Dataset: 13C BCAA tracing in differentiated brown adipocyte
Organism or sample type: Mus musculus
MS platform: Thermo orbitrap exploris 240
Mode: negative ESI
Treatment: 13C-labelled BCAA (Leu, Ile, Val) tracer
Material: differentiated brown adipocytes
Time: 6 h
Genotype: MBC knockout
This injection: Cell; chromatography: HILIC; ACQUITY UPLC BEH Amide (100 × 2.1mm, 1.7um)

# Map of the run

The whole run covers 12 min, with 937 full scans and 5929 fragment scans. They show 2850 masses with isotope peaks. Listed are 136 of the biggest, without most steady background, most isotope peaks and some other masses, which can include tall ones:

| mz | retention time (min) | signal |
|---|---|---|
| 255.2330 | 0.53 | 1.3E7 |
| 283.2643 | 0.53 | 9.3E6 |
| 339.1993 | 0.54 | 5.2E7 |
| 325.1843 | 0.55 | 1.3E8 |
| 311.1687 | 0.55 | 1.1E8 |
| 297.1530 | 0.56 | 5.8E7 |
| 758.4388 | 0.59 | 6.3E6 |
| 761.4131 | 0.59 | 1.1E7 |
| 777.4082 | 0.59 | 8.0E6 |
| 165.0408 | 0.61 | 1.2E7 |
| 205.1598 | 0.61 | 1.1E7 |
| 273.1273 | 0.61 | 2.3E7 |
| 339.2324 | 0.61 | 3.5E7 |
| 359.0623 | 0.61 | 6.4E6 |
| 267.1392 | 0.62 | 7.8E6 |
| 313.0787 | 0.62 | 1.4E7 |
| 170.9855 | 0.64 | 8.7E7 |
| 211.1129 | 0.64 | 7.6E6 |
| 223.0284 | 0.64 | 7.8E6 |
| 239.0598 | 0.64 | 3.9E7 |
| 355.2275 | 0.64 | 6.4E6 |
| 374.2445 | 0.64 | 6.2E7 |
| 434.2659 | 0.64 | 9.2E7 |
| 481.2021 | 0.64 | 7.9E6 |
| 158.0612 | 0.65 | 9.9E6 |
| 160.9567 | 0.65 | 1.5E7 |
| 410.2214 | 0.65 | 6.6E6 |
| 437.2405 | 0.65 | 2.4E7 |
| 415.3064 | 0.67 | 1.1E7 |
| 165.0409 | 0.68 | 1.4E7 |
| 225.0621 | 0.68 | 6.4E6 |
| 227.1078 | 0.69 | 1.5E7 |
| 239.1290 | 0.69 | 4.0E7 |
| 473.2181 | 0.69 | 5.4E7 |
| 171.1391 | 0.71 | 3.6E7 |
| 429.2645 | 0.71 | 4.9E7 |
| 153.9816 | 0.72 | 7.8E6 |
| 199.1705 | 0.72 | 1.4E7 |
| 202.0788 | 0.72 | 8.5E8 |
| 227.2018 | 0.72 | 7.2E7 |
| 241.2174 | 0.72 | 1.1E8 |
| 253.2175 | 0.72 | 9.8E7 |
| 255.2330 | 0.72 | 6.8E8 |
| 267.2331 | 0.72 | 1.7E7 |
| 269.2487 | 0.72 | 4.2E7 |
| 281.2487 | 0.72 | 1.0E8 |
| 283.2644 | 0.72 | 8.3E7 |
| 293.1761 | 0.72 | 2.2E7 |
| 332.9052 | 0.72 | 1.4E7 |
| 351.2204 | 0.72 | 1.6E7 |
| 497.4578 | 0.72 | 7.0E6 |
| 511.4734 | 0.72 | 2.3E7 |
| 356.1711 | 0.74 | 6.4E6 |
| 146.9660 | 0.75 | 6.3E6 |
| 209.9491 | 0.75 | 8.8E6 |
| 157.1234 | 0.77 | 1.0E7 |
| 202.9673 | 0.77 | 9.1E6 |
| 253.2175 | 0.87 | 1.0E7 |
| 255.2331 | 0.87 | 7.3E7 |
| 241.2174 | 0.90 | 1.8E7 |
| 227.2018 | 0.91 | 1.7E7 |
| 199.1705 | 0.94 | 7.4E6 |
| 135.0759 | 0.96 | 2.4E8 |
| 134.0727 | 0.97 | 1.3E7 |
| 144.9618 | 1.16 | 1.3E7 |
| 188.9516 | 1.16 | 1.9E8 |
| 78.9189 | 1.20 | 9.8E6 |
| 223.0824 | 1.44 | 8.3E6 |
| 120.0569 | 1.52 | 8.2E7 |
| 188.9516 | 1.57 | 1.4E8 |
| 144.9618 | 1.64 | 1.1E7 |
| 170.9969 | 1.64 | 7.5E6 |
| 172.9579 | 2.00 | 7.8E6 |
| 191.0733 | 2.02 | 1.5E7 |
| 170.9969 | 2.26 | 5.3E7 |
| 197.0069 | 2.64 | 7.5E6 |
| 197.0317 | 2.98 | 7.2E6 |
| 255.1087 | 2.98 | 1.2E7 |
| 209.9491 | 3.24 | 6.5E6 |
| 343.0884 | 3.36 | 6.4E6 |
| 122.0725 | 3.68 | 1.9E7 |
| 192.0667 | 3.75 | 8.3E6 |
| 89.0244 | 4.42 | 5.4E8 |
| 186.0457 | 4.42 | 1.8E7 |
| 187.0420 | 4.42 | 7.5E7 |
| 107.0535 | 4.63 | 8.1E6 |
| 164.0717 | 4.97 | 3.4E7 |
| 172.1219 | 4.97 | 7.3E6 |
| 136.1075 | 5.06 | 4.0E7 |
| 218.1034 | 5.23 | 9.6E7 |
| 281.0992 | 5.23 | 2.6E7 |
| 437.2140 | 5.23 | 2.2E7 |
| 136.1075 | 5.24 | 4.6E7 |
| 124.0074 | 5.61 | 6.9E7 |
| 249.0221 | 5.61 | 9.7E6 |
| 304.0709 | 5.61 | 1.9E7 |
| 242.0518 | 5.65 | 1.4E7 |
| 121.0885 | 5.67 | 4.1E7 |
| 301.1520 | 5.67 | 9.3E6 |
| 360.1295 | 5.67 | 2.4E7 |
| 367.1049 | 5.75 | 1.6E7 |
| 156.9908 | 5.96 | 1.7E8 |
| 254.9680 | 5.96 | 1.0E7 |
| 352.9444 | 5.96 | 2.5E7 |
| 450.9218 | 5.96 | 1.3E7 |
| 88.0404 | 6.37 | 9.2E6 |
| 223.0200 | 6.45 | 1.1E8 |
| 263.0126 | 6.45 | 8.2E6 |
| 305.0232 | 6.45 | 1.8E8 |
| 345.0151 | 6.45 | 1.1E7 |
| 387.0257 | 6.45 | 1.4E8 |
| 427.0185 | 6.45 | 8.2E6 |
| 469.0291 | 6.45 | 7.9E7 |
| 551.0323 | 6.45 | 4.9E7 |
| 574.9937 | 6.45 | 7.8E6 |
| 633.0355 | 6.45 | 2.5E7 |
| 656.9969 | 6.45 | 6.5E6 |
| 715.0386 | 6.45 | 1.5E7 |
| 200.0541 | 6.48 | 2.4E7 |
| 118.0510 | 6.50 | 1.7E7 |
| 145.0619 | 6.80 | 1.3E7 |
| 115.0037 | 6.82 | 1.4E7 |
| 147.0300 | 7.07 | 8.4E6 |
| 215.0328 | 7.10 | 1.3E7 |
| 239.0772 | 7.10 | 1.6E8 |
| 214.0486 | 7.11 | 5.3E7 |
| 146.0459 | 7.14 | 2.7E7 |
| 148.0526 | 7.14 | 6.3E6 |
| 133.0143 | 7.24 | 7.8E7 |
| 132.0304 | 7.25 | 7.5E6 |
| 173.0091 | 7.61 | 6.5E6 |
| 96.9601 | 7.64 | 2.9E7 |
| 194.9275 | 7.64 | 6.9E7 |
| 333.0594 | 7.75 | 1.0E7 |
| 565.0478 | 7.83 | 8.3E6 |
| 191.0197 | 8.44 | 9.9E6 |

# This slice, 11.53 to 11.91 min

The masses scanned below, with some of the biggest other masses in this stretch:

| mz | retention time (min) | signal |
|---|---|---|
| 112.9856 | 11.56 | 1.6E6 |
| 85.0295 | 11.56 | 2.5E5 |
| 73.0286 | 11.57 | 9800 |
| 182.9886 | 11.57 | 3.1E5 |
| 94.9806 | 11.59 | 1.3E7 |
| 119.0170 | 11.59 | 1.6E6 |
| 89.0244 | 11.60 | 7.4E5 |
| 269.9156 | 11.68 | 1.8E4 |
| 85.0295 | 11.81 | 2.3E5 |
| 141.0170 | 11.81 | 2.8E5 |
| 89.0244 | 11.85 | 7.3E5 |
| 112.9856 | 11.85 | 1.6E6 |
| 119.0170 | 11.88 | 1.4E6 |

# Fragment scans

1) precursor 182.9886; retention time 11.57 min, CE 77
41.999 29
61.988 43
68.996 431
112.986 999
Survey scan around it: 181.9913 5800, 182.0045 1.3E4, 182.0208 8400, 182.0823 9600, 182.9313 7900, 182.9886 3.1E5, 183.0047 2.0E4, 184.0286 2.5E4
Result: Ion formula C3HF6O2-; adduct and structure open.
Annotated peaks:
68.996 CF3-
112.986 C2F3O2- loss of CHF3

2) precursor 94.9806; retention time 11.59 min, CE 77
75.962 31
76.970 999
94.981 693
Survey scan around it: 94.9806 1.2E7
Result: Ion formula CH3O3S-; adduct and structure open. Possibly formed in the source.
Annotated peaks:
76.970 CHO2S- loss of H2O
94.981 CH3O3S- precursor

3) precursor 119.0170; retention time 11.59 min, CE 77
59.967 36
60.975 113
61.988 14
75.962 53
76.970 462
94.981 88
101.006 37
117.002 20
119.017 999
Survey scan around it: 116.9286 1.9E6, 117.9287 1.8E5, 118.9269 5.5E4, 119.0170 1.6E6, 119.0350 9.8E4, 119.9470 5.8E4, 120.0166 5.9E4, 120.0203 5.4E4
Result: Ion formula probably C4H7O2S-. Class: Sulfonyls.
Annotated peaks:
60.975 CHOS- loss of C3H6O
76.970 CHO2S- loss of C3H6
101.006 C4H5OS- loss of H2O
119.017 C4H7O2S- precursor

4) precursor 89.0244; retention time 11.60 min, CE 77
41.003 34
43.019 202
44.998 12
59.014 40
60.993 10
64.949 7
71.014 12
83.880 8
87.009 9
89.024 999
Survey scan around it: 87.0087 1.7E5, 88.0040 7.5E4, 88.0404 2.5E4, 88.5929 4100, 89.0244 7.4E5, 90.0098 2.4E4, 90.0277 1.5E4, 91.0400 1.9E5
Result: Ion formula C3H5O3-; adduct and structure open.
Annotated peaks:
41.003 C2HO- loss of CH4O2
43.019 C2H3O- loss of CH2O2
44.998 CHO2- loss of C2H4O
59.014 C2H3O2- loss of CH2O
60.993 CHO3- loss of C2H4
71.014 C3H3O2- loss of H2O
89.024 C3H5O3- precursor

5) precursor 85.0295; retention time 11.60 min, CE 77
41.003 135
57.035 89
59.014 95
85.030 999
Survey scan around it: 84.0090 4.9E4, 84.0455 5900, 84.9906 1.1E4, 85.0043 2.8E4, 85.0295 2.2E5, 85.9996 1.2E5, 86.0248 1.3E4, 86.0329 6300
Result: Ion C4H5O2-, likely [M-H]- of C4H6O2; structure open.
Candidates for C4H6O2 [M-H]-, with the chance of each:
Methacrylic acid, C=C(C)C(=O)O 29%
But-3-enoic acid, C=CCC(=O)O 8%
buta-1,3-diene-2,3-diol, C=C(O)C(=C)O 8%
Vinyl acetate, C=COC(C)=O 4%
other 51%
Annotated peaks:
41.003 C2HO- loss of C2H4O
57.035 C3H5O- loss of CO
59.014 C2H3O2- loss of C2H2
85.030 C4H5O2- precursor

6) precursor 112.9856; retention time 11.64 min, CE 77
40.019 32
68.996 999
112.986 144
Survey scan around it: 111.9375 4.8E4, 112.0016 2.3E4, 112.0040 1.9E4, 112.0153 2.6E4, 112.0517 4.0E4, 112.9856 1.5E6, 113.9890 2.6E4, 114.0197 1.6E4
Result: Ion formula C2F3O2-; adduct and structure open. Class: Carboxylic acids and derivatives. Possibly formed in the source.
Annotated peaks:
68.996 CF3- loss of CO2
112.986 C2F3O2- precursor

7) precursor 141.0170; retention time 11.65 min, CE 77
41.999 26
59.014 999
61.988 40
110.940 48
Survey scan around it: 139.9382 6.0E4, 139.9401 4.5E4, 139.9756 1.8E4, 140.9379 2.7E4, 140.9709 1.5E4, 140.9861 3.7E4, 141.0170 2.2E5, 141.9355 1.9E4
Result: Ion formula C4H6NaO4-; adduct and structure open. This ion alone may not settle the call.
Annotated peaks:
59.014 C2H3O2- loss of C2H3NaO2

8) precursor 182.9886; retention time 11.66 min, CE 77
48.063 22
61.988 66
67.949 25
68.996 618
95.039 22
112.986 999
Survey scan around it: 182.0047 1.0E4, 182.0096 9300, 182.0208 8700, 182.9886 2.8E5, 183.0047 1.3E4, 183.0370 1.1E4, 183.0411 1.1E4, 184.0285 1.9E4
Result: Ion formula C3HF6O2-; adduct and structure open. Class: Organooxygen compounds.
Annotated peaks:
68.996 CF3-
112.986 C2F3O2- loss of CHF3

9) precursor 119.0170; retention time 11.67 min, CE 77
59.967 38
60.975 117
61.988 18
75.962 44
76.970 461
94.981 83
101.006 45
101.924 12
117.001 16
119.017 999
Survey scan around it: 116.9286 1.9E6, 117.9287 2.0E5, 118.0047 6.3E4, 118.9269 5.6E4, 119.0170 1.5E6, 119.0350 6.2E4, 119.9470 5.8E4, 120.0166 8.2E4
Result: Ion formula probably C4H7O2S-. Class: Sulfonyls.
Annotated peaks:
60.975 CHOS- loss of C3H6O
76.970 CHO2S- loss of C3H6
101.006 C4H5OS- loss of H2O
119.017 C4H7O2S- precursor

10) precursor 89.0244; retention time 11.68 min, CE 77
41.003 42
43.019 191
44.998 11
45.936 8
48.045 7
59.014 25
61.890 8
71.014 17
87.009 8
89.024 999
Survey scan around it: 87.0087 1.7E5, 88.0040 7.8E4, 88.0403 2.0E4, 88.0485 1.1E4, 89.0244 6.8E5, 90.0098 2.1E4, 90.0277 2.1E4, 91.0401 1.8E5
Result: Ion formula C3H5O3-; adduct and structure open.
Annotated peaks:
41.003 C2HO- loss of CH4O2
43.019 C2H3O- loss of CH2O2
44.998 CHO2- loss of C2H4O
59.014 C2H3O2- loss of CH2O
71.014 C3H3O2- loss of H2O
89.024 C3H5O3- precursor

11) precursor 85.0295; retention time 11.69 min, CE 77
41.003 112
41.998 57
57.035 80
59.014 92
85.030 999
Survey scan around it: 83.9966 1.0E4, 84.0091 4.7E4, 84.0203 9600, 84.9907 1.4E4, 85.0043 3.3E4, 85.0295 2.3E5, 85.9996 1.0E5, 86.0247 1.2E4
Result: Ion C4H5O2-, likely [M-H]- of C4H6O2; structure open.
Candidates for C4H6O2 [M-H]-, with the chance of each:
Methacrylic acid, C=C(C)C(=O)O 29%
But-3-enoic acid, C=CCC(=O)O 8%
buta-1,3-diene-2,3-diol, C=C(O)C(=C)O 8%
Vinyl acetate, C=COC(C)=O 4%
other 51%
Annotated peaks:
41.003 C2HO- loss of C2H4O
57.035 C3H5O- loss of CO
59.014 C2H3O2- loss of C2H2
85.030 C4H5O2- precursor

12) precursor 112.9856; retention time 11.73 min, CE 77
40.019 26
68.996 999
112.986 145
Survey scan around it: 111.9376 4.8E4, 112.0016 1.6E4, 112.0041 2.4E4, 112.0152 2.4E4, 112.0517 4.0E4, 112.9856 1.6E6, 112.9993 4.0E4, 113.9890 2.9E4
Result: Ion formula C2F3O2-; adduct and structure open. Class: Carboxylic acids and derivatives. Possibly formed in the source.
Annotated peaks:
68.996 CF3- loss of CO2
112.986 C2F3O2- precursor

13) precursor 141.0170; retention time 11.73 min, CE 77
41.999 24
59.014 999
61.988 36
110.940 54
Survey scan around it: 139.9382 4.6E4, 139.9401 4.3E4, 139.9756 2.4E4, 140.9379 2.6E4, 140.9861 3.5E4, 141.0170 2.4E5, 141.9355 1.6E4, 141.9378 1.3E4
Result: Ion formula C4H6NaO4-; adduct and structure open. This ion alone may not settle the call.
Annotated peaks:
59.014 C2H3O2- loss of C2H3NaO2

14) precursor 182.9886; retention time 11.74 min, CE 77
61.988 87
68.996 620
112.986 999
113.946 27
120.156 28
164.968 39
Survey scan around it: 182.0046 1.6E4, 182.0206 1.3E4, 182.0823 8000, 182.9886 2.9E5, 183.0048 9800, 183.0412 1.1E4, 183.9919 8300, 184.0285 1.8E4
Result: Ion formula C3HF6O2-; adduct and structure open. Class: Organooxygen compounds.
Annotated peaks:
68.996 CF3-
112.986 C2F3O2- loss of CHF3

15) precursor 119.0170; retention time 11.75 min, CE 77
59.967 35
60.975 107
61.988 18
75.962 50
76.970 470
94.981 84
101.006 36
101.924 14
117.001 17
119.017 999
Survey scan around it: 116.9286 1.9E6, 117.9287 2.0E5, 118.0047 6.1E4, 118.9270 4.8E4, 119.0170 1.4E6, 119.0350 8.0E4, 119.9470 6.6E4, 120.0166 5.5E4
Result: Ion formula probably C4H7O2S-. Class: Sulfonyls.
Annotated peaks:
60.975 CHOS- loss of C3H6O
76.970 CHO2S- loss of C3H6
101.006 C4H5OS- loss of H2O
119.017 C4H7O2S- precursor

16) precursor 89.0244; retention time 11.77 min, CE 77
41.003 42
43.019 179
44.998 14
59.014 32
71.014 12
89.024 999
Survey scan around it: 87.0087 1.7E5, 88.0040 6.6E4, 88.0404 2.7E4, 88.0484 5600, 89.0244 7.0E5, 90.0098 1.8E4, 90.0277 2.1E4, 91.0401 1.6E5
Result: Ion formula C3H5O3-; adduct and structure open.
Annotated peaks:
41.003 C2HO- loss of CH4O2
43.019 C2H3O- loss of CH2O2
44.998 CHO2- loss of C2H4O
59.014 C2H3O2- loss of CH2O
71.014 C3H3O2- loss of H2O
89.024 C3H5O3- precursor

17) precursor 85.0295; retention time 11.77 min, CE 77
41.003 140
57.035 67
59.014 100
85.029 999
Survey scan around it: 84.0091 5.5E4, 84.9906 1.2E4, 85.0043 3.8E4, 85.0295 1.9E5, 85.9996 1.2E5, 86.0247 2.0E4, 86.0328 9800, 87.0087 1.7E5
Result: Ion C4H5O2-, likely [M-H]- of C4H6O2; structure open.
Candidates for C4H6O2 [M-H]-, with the chance of each:
Methacrylic acid, C=C(C)C(=O)O 29%
But-3-enoic acid, C=CCC(=O)O 8%
buta-1,3-diene-2,3-diol, C=C(O)C(=C)O 8%
Vinyl acetate, C=COC(C)=O 4%
other 51%
Annotated peaks:
41.003 C2HO- loss of C2H4O
57.035 C3H5O- loss of CO
59.014 C2H3O2- loss of C2H2
85.029 C4H5O2- precursor

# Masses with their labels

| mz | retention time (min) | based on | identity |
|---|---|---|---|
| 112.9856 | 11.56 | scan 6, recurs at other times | C2F3O2- (perhaps background, or a peak's tail) |
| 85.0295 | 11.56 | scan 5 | probably C4H6O2 [M-H]- |
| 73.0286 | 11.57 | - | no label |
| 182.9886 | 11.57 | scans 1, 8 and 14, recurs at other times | C3HF6O2- (perhaps background, or a peak's tail) |
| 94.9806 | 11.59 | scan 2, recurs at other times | probably CH3O3S- (perhaps background, or a peak's tail) |
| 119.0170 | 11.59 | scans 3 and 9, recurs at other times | tentatively C4H7O2S- (perhaps background, or a peak's tail) |
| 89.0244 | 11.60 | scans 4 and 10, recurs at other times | C3H5O3- (perhaps background, or a peak's tail) |
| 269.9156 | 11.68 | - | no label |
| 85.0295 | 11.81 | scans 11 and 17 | probably C4H6O2 [M-H]- |
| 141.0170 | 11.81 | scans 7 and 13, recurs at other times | probably C4H6NaO4- (perhaps background, or a peak's tail) |
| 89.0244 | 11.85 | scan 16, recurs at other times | C3H5O3- (perhaps background, or a peak's tail) |
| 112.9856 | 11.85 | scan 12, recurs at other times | C2F3O2- (perhaps background, or a peak's tail) |
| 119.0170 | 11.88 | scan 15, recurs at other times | tentatively C4H7O2S- (perhaps background, or a peak's tail) |